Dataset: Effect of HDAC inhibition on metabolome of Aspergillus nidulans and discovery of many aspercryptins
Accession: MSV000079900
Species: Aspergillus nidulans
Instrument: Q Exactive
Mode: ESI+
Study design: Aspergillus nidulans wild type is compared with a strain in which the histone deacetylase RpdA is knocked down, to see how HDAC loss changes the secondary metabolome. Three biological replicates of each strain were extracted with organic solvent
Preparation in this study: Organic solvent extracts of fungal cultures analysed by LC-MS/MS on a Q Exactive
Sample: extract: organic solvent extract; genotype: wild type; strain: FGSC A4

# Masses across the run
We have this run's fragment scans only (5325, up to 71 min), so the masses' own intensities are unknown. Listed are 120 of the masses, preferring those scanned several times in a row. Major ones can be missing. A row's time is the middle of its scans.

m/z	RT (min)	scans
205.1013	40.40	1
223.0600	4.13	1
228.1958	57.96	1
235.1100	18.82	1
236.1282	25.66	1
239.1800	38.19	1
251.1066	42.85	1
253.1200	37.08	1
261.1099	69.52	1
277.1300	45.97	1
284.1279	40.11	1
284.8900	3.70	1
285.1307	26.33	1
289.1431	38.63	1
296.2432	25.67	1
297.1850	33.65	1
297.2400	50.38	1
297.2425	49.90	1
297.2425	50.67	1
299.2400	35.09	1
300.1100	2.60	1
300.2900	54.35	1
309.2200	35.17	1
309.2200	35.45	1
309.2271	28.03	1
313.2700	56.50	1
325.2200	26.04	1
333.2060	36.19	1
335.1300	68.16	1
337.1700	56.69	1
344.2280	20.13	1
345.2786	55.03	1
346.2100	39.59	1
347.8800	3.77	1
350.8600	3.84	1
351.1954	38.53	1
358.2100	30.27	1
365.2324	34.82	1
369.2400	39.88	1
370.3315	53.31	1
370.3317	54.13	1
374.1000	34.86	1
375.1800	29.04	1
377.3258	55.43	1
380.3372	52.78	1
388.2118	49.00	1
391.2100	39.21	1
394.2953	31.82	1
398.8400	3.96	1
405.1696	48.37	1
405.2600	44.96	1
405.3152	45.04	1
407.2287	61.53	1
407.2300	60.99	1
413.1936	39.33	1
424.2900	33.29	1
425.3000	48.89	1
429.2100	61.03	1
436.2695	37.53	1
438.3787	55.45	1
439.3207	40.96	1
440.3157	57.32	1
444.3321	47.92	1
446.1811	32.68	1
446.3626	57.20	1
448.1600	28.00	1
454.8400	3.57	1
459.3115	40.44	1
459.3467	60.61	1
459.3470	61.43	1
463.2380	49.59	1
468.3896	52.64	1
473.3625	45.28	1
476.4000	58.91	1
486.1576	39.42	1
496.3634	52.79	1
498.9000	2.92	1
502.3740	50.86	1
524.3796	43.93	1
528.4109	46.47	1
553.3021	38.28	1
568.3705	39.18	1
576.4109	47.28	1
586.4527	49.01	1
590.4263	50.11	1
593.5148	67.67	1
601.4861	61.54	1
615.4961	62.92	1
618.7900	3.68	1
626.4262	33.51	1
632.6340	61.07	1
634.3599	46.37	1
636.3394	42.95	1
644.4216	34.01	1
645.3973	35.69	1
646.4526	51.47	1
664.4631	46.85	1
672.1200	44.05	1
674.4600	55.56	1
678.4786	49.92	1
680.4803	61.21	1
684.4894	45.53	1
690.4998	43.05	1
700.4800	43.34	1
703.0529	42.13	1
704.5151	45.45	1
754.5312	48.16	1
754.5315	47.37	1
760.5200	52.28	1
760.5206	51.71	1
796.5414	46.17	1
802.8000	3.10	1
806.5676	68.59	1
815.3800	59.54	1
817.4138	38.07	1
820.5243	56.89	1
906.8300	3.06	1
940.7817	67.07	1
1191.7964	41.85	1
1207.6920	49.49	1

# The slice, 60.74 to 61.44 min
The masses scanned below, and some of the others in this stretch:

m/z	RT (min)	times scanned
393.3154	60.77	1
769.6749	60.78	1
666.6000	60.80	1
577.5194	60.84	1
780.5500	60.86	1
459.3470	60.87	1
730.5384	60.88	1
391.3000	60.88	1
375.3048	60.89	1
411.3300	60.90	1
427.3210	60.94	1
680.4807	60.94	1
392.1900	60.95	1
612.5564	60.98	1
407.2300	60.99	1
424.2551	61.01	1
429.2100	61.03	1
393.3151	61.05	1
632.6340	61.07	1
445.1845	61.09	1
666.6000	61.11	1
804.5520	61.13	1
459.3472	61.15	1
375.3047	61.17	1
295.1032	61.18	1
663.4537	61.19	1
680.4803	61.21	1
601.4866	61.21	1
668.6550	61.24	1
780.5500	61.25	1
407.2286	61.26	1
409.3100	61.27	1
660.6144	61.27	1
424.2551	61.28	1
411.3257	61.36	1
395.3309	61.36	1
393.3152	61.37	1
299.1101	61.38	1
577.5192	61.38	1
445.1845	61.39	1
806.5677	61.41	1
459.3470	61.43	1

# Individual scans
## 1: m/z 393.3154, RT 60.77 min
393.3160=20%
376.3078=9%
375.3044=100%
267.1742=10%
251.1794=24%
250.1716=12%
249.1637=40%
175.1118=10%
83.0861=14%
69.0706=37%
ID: The ion is C28H41O+. (p = 0.97).
Peak formulas, by exact mass: 69.0706 C5H9+; 83.0861 C6H11+; 175.1118 C12H15O+; 249.1637 C19H21+; 250.1716 C19H22+•; 251.1794 C19H23+; 267.1742 C19H23O+; 375.3044 C28H39+; 393.3160 precursor

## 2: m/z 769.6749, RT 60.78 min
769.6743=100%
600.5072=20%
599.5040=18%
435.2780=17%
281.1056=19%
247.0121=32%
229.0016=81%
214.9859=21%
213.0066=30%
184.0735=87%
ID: Not annotated.

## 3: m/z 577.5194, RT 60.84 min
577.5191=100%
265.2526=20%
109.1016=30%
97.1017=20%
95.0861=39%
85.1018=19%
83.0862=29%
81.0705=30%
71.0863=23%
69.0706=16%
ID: Tentative composition C37H69O4+.
Peak formulas, by exact mass: 69.0706 C5H9+; 71.0863 C5H11+; 81.0705 C6H9+; 83.0862 C6H11+; 85.1018 C6H13+; 95.0861 C7H11+; 97.1017 C7H13+; 109.1016 C8H13+; 265.2526 C18H33O+; 577.5191 precursor

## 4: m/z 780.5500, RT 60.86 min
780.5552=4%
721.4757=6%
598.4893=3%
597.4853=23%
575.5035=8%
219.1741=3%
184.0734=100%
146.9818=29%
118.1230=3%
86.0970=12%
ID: The ion is C42H80NNaO8P+. (p = 0.99). Likely class: Glycerophospholipids.
Peak formulas, by exact mass: 86.0970 C5H12N+; 146.9818 C2H5NaO4P+; 780.5552 precursor

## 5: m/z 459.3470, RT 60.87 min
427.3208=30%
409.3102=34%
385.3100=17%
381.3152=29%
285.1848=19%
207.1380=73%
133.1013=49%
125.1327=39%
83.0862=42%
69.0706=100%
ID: The ion is C29H47O4+. (p = 0.99).
Peak formulas, by exact mass: 69.0706 C5H9+; 83.0862 C6H11+; 125.1327 C9H17+; 133.1013 C10H13+; 207.1380 C13H19O2+; 285.1848 C19H25O2+; 381.3152 C27H41O+; 385.3100 C26H41O2+; 409.3102 C28H41O2+; 427.3208 C28H43O3+

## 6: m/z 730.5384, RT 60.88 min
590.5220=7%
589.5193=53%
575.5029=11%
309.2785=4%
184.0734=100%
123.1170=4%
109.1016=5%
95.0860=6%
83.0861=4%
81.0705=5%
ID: The ion is C40H77NO8P+. (p = 0.93).
Peak formulas, by exact mass: 81.0705 C6H9+; 83.0861 C6H11+; 95.0860 C7H11+; 109.1016 C8H13+; 184.0734 C5H15NO4P+; 309.2785 C20H37O2+; 575.5029 C37H67O4+; 589.5193 C38H69O4+

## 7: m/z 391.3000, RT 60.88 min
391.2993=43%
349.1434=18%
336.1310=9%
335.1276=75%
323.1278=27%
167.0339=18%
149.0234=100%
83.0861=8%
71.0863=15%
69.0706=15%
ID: Small ions: 83.0861 C6H11+, 71.0863 C5H11+, 69.0706 C5H9+.

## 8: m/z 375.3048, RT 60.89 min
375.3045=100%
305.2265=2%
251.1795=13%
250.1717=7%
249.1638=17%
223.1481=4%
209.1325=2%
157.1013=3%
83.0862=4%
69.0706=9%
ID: The ion is C28H39+. (p = 1.00).
Peak formulas, by exact mass: 69.0706 C5H9+; 83.0862 C6H11+; 157.1013 C12H13+; 209.1325 C16H17+; 223.1481 C17H19+; 249.1638 C19H21+; 250.1717 C19H22+•; 251.1795 C19H23+; 305.2265 C23H29+; 375.3045 precursor

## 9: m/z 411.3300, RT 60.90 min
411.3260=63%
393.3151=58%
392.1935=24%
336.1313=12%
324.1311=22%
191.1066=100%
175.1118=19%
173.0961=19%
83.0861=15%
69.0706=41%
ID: Small ions: 83.0861 C6H11+, 69.0706 C5H9+.

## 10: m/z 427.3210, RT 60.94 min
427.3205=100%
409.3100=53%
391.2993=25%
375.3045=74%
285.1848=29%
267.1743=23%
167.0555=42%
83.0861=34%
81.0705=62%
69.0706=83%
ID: The ion is C28H43O3+. (p = 1.00). Likely class: Steroids and steroid derivatives.
Peak formulas, by exact mass: 69.0706 C5H9+; 81.0705 C6H9+; 83.0861 C6H11+; 267.1743 C19H23O+; 285.1848 C19H25O2+; 391.2993 C28H39O+; 409.3100 C28H41O2+; 427.3205 precursor

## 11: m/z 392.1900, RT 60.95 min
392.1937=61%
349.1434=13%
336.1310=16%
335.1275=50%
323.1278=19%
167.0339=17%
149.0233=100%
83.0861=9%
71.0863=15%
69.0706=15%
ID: Small ions: 83.0861 C6H11+, 71.0863 C5H11+, 69.0706 C5H9+.

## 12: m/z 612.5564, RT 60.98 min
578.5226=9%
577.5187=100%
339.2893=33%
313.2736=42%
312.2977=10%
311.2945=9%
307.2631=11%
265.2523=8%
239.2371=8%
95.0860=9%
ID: diacylglycerol; DG 16:0_18:1; C37H70O5; [M+NH4]+.
Peak formulas, by exact mass: 95.0860 C7H11+; 239.2371 C16H31O+; 265.2523 C18H33O+; 307.2631 C20H35O2+; 311.2945 C20H39O2+; 313.2736 C19H37O3+; 339.2893 C21H39O3+; 577.5187 C37H69O4+

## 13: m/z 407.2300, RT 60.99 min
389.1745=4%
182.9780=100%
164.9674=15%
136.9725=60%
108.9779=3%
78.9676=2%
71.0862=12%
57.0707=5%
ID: Likely formula C20H38O4S2 ([M+H]+, ion C20H39O4S2+). (p = 0.89).
Ranked candidates for C20H38O4S2 [M+H]+: CCCCC(CC)COC(=O)CSSCC(=O)OCC(CC)CCCC: 40%; CC(C)CCCCCOC(=O)CSSCC(=O)OCCCCCC(C)C: 6%; octyl 2-[(2-octoxy-2-oxoethyl)disulfanyl]acetate, CCCCCCCCOC(=O)CSSCC(=O)OCCCCCCCC: 4%; not listed: 50%
Peak formulas, by exact mass: 57.0707 C4H9+; 71.0862 C5H11+; 136.9725 C3H5O2S2+; 164.9674 C4H5O3S2+; 182.9780 C4H7O4S2+

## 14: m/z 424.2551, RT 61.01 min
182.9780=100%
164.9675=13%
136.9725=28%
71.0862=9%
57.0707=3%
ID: Elutes with scan 13, and the two masses fit one molecule, C20H38O4S2, as [M+H]+ there and [M+NH4]+ here. The ion is then C20H42NO4S2+.
Ranked candidates for C20H38O4S2 [M+NH4]+: CCCCC(CC)COC(=O)CSSCC(=O)OCC(CC)CCCC: 21%; CC(C)CCCCCOC(=O)CSSCC(=O)OCCCCCC(C)C: 7%; octyl 2-[(2-octoxy-2-oxoethyl)disulfanyl]acetate, CCCCCCCCOC(=O)CSSCC(=O)OCCCCCCCC: 4%; CCCCCC(CC)OC(=O)CSSCC(=O)OC(CC)CCCCC: 4%; not listed: 64%
Peak formulas, by exact mass: 71.0862 C5H11+; 136.9725 C3H5O2S2+; 164.9675 C4H5O3S2+; 182.9780 C4H7O4S2+

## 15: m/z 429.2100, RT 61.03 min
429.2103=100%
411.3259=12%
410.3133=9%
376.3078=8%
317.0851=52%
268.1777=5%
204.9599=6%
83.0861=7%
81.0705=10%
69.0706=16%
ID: Likely formula C20H38O4S2 ([M+Na]+, ion C20H38NaO4S2+). This ion alone may not settle the call. (p = 0.82).
Peak formulas, by exact mass: 69.0706 C5H9+; 81.0705 C6H9+; 83.0861 C6H11+; 204.9599 C4H6NaO4S2+; 317.0851 C12H22NaO4S2+; 429.2103 precursor

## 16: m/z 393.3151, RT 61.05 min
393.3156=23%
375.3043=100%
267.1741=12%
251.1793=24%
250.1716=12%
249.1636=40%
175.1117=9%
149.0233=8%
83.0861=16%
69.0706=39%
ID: The ion is C28H41O+. (p = 0.97).
Peak formulas, by exact mass: 69.0706 C5H9+; 83.0861 C6H11+; 175.1117 C12H15O+; 249.1636 C19H21+; 250.1716 C19H22+•; 251.1793 C19H23+; 267.1741 C19H23O+; 375.3043 C28H39+; 393.3156 precursor

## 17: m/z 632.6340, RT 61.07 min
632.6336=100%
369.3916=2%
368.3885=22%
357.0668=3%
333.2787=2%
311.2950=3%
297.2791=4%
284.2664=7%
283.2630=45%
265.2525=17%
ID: Candidate ion formulas, none certain: C42H82NO2+ 0.80. Under C42H82NO2+: assigned ions: 368.3885 C24H50NO+, 333.2787 C22H37O2+, 311.2950 C20H39O2+, 297.2791 C19H37O2+, 283.2630 C18H35O2+, 265.2525 C18H33O+.

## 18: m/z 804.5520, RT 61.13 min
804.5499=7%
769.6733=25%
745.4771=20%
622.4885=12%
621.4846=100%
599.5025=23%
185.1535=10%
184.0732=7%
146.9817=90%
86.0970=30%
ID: The ion is C44H80NNaO8P+. (p = 1.00).
Peak formulas, by exact mass: 86.0970 C5H12N+; 146.9817 C2H5NaO4P+; 185.1535 C11H21O2+; 599.5025 C37H68NaO4+; 745.4771 C41H71NaO8P+; 804.5499 precursor

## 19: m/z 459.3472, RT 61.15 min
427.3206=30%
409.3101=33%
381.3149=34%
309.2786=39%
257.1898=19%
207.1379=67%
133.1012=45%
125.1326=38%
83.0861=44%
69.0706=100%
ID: The ion is C29H47O4+. (p = 0.99).
Peak formulas, by exact mass: 69.0706 C5H9+; 83.0861 C6H11+; 125.1326 C9H17+; 133.1012 C10H13+; 207.1379 C13H19O2+; 257.1898 C18H25O+; 309.2786 C20H37O2+; 381.3149 C27H41O+; 409.3101 C28H41O2+; 427.3206 C28H43O3+

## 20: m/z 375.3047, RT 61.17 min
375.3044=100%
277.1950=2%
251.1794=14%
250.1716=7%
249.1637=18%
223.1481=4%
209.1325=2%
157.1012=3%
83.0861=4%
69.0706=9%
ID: The ion is C28H39+. (p = 1.00).
Peak formulas, by exact mass: 69.0706 C5H9+; 83.0861 C6H11+; 157.1012 C12H13+; 209.1325 C16H17+; 223.1481 C17H19+; 249.1637 C19H21+; 250.1716 C19H22+•; 251.1794 C19H23+; 277.1950 C21H25+; 375.3044 precursor

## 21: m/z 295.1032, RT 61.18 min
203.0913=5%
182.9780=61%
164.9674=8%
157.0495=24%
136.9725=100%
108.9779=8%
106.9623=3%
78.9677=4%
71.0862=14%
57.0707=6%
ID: Likely formula C12H22O4S2 ([M+H]+, ion C12H23O4S2+). (p = 0.79). Likely class: Carboxylic acids and derivatives.
Peak formulas, by exact mass: 57.0707 C4H9+; 71.0862 C5H11+; 78.9677 CH3S2+; 108.9779 C2H5OS2+; 136.9725 C3H5O2S2+; 157.0495 C7H9O4+; 164.9674 C4H5O3S2+; 182.9780 C4H7O4S2+

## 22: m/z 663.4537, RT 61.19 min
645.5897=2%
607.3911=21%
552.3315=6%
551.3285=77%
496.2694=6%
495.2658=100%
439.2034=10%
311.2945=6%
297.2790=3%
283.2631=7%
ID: [M+H]+ of C42H63O4P; probably Tris(2,4-di-tert-butylphenyl)phosphate, CC(C)(C)c1ccc(OP(=O)(Oc2ccc(C(C)(C)C)cc2C(C)(C)C)Oc2ccc(C(C)(C)C)cc2C(C)(C)C)c(C(C)(C)C)c1 or a near isomer. (p = 0.73).
Ranked candidates for C42H63O4P [M+H]+: Tris(2,4-di-tert-butylphenyl)phosphate, CC(C)(C)c1ccc(OP(=O)(Oc2ccc(C(C)(C)C)cc2C(C)(C)C)Oc2ccc(C(C)(C)C)cc2C(C)(C)C)c(C(C)(C)C)c1: 41%; not listed: 59%
Peak formulas, by exact mass: 439.2034 C26H32O4P+; 495.2658 C30H40O4P+; 551.3285 C34H48O4P+; 607.3911 C38H56O4P+

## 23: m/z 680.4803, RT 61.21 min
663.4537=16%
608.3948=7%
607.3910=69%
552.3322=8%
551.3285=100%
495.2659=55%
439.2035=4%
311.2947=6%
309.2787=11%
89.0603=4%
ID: Tentatively Tris(2,4-di-tert-butylphenyl)phosphate, CC(C)(C)c1ccc(OP(=O)(Oc2ccc(C(C)(C)C)cc2C(C)(C)C)Oc2ccc(C(C)(C)C)cc2C(C)(C)C)c(C(C)(C)C)c1 (C42H63O4P, [M+NH4]+). (p = 0.51). Likely class: Organic phosphoric acids and derivatives.
Ranked candidates for C42H63O4P [M+NH4]+: Tris(2,4-di-tert-butylphenyl)phosphate, CC(C)(C)c1ccc(OP(=O)(Oc2ccc(C(C)(C)C)cc2C(C)(C)C)Oc2ccc(C(C)(C)C)cc2C(C)(C)C)c(C(C)(C)C)c1: 51%; not listed: 49%
Peak formulas, by exact mass: 495.2659 C30H40O4P+; 551.3285 C34H48O4P+; 607.3910 C38H56O4P+; 663.4537 C42H64O4P+

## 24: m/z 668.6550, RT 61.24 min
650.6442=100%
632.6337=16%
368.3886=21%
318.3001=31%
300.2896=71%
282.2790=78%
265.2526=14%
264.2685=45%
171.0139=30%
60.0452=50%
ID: Tentatively the lipid Cer 42:0;O3 (C42H85NO4, [M+H]+). (p = 0.53).
Peak formulas, by exact mass: 60.0452 C2H6NO+; 264.2685 C18H34N+; 265.2526 C18H33O+; 282.2790 C18H36NO+; 300.2896 C18H38NO2+; 318.3001 C18H40NO3+; 368.3886 C24H50NO+; 632.6337 C42H82NO2+; 650.6442 C42H84NO3+

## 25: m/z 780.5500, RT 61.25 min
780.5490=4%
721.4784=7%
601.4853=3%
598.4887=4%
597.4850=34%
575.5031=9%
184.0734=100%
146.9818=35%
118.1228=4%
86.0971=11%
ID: The ion is C42H80NNaO8P+. (p = 0.99).
Peak formulas, by exact mass: 86.0971 C5H12N+; 146.9818 C2H5NaO4P+; 721.4784 C39H71NaO8P+; 780.5490 precursor

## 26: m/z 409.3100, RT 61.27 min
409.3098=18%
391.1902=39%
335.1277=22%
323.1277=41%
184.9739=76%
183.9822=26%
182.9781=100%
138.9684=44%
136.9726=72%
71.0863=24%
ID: The ion is C28H41O2+. This scan alone may not settle the call. Much of the strong signal is not assigned to this ion.

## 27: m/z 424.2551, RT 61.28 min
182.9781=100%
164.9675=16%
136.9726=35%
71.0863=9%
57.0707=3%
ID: Likely formula C20H38O4S2 ([M+NH4]+, ion C20H42NO4S2+). (p = 0.91).
Ranked candidates for C20H38O4S2 [M+NH4]+: CCCCC(CC)COC(=O)CSSCC(=O)OCC(CC)CCCC: 21%; CC(C)CCCCCOC(=O)CSSCC(=O)OCCCCCC(C)C: 7%; octyl 2-[(2-octoxy-2-oxoethyl)disulfanyl]acetate, CCCCCCCCOC(=O)CSSCC(=O)OCCCCCCCC: 4%; CCCCCC(CC)OC(=O)CSSCC(=O)OC(CC)CCCCC: 4%; not listed: 64%
Peak formulas, by exact mass: 71.0863 C5H11+; 136.9726 C3H5O2S2+; 164.9675 C4H5O3S2+; 182.9781 C4H7O4S2+

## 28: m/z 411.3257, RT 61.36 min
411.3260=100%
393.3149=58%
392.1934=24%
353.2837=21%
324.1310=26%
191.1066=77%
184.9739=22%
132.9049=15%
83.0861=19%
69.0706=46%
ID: Tentative composition C28H43O2+. This ion alone may not settle the call. (p = 0.89).
Peak formulas, by exact mass: 69.0706 C5H9+; 83.0861 C6H11+; 191.1066 C12H15O2+; 353.2837 C25H37O+; 393.3149 C28H41O+; 411.3260 precursor

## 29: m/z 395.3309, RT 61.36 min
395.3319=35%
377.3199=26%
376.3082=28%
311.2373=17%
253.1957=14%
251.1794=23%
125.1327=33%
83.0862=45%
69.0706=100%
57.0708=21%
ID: The ion is C28H43O+. (p = 1.00). Likely class: Steroids and steroid derivatives.
Peak formulas, by exact mass: 57.0708 C4H9+; 69.0706 C5H9+; 83.0862 C6H11+; 125.1327 C9H17+; 251.1794 C19H23+; 253.1957 C19H25+; 311.2373 C22H31O+; 377.3199 C28H41+; 395.3319 precursor

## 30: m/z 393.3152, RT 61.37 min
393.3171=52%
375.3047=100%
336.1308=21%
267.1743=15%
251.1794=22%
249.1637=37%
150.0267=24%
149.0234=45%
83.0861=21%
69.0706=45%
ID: The ion is C28H41O+. (p = 0.97).
Peak formulas, by exact mass: 69.0706 C5H9+; 83.0861 C6H11+; 249.1637 C19H21+; 251.1794 C19H23+; 267.1743 C19H23O+; 375.3047 C28H39+; 393.3171 precursor

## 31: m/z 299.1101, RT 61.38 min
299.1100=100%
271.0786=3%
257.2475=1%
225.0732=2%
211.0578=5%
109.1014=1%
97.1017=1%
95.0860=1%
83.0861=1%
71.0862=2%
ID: [M+Na]+ of C12H20O7; a weak lead is Triethyl citrate, CCOC(=O)CC(O)(CC(=O)OCC)C(=O)OCC or something close to it. (p = 0.63).
Ranked candidates for C12H20O7 [M+Na]+: Triethyl citrate, CCOC(=O)CC(O)(CC(=O)OCC)C(=O)OCC: 43%; not listed: 57%
Peak formulas, by exact mass: 71.0862 C5H11+; 83.0861 C6H11+; 95.0860 C7H11+; 97.1017 C7H13+; 109.1014 C8H13+; 211.0578 C8H12NaO5+; 225.0732 C9H14NaO5+; 271.0786 C10H16NaO7+; 299.1100 precursor

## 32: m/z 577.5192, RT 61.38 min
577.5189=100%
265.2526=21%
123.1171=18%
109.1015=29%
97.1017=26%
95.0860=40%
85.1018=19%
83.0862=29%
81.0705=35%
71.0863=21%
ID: Tentative composition C37H69O4+.
Peak formulas, by exact mass: 71.0863 C5H11+; 81.0705 C6H9+; 83.0862 C6H11+; 85.1018 C6H13+; 95.0860 C7H11+; 97.1017 C7H13+; 109.1015 C8H13+; 123.1171 C9H15+; 265.2526 C18H33O+; 577.5189 precursor

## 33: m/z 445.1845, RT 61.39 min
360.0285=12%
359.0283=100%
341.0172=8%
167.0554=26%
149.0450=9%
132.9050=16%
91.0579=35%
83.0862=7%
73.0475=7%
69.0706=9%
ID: Likely siloxane background ion. (p = 0.95)

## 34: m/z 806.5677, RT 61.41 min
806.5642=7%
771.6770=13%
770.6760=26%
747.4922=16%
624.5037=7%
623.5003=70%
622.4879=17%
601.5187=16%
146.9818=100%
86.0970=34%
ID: Tentative composition C44H82NNaO8P+. (p = 0.63). Likely class: Glycerophospholipids.
Peak formulas, by exact mass: 86.0970 C5H12N+; 146.9818 C2H5NaO4P+; 806.5642 precursor

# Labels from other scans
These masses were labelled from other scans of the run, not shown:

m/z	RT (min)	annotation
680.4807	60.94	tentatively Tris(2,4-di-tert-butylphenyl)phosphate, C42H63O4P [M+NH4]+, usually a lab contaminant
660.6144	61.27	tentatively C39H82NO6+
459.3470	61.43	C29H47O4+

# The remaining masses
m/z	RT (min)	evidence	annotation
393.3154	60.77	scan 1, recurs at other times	C28H41O+ (perhaps background, or a peak's tail)
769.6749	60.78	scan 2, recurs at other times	unknown (perhaps background, or a peak's tail)
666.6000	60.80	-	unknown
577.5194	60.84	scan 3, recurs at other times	tentatively C37H69O4+ (perhaps background, or a peak's tail)
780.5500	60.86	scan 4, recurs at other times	C42H80NNaO8P+ (perhaps background, or a peak's tail)
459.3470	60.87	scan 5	C29H47O4+
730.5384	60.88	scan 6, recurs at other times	C40H77NO8P+ (perhaps background, or a peak's tail)
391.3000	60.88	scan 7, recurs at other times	unknown (perhaps background, or a peak's tail)
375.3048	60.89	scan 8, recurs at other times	C28H39+ (perhaps background, or a peak's tail)
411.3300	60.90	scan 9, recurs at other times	unknown (perhaps background, or a peak's tail)
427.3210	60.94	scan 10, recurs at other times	C28H43O3+ (perhaps background, or a peak's tail)
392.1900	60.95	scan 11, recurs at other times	unknown (perhaps background, or a peak's tail)
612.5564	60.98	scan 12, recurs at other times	DG 16:0_18:1, C37H70O5 [M+NH4]+ (perhaps background, or a peak's tail)
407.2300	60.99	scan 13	probably C20H38O4S2 [M+H]+
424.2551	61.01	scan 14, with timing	probably [M+NH4]+ of the molecule that gives 407.2300 (C20H38O4S2)
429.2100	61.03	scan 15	probably C20H38O4S2 [M+Na]+
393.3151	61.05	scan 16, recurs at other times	C28H41O+ (perhaps background, or a peak's tail)
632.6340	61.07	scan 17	unknown
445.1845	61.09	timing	probably [M+K]+ of the molecule that gives 429.2100 (C20H38O4S2)
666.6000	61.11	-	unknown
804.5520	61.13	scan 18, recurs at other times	C44H80NNaO8P+ (perhaps background, or a peak's tail)
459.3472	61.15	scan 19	C29H47O4+
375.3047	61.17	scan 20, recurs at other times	C28H39+ (perhaps background, or a peak's tail)
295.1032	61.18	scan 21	probably C12H22O4S2 [M+H]+
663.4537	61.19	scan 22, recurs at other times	likely Tris(2,4-di-tert-butylphenyl)phosphate or an isomer, C42H63O4P [M+H]+, usually a lab contaminant (perhaps background, or a peak's tail)
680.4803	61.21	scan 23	tentatively Tris(2,4-di-tert-butylphenyl)phosphate, C42H63O4P [M+NH4]+, usually a lab contaminant
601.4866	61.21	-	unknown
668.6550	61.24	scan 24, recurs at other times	tentatively Cer 42:0;O3, C42H85NO4 [M+H]+ (perhaps background, or a peak's tail)
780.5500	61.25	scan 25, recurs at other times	C42H80NNaO8P+ (perhaps background, or a peak's tail)
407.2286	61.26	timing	probably [M+H]+ of the molecule that gives 424.2551 (C20H38O4S2)
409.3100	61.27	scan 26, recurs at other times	probably C28H41O2+ (the spectrum may be mixed) (perhaps background, or a peak's tail)
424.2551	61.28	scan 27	probably C20H38O4S2 [M+NH4]+
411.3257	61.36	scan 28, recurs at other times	tentatively C28H43O2+ (perhaps background, or a peak's tail)
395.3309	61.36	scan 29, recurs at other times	C28H43O+ (perhaps background, or a peak's tail)
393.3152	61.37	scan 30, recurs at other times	C28H41O+ (perhaps background, or a peak's tail)
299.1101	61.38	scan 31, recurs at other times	tentatively Triethyl citrate or an isomer, C12H20O7 [M+Na]+, usually a lab contaminant (perhaps background, or a peak's tail)
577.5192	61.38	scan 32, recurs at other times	tentatively C37H69O4+ (perhaps background, or a peak's tail)
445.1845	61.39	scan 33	probably a siloxane background ion
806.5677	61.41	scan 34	tentatively C44H82NNaO8P+

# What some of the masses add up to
- At 60.99 min, 2 masses probably come from one molecule, C20H38O4S2: 407.2300 [M+H]+ and 424.2551 [M+NH4]+.
- At 61.03 min, 2 masses probably come from one molecule, C20H38O4S2: 429.2100 [M+Na]+ and 445.1845 [M+K]+.
- At 61.28 min, 2 masses probably come from one molecule, C20H38O4S2: 424.2551 [M+NH4]+ and 407.2286 [M+H]+.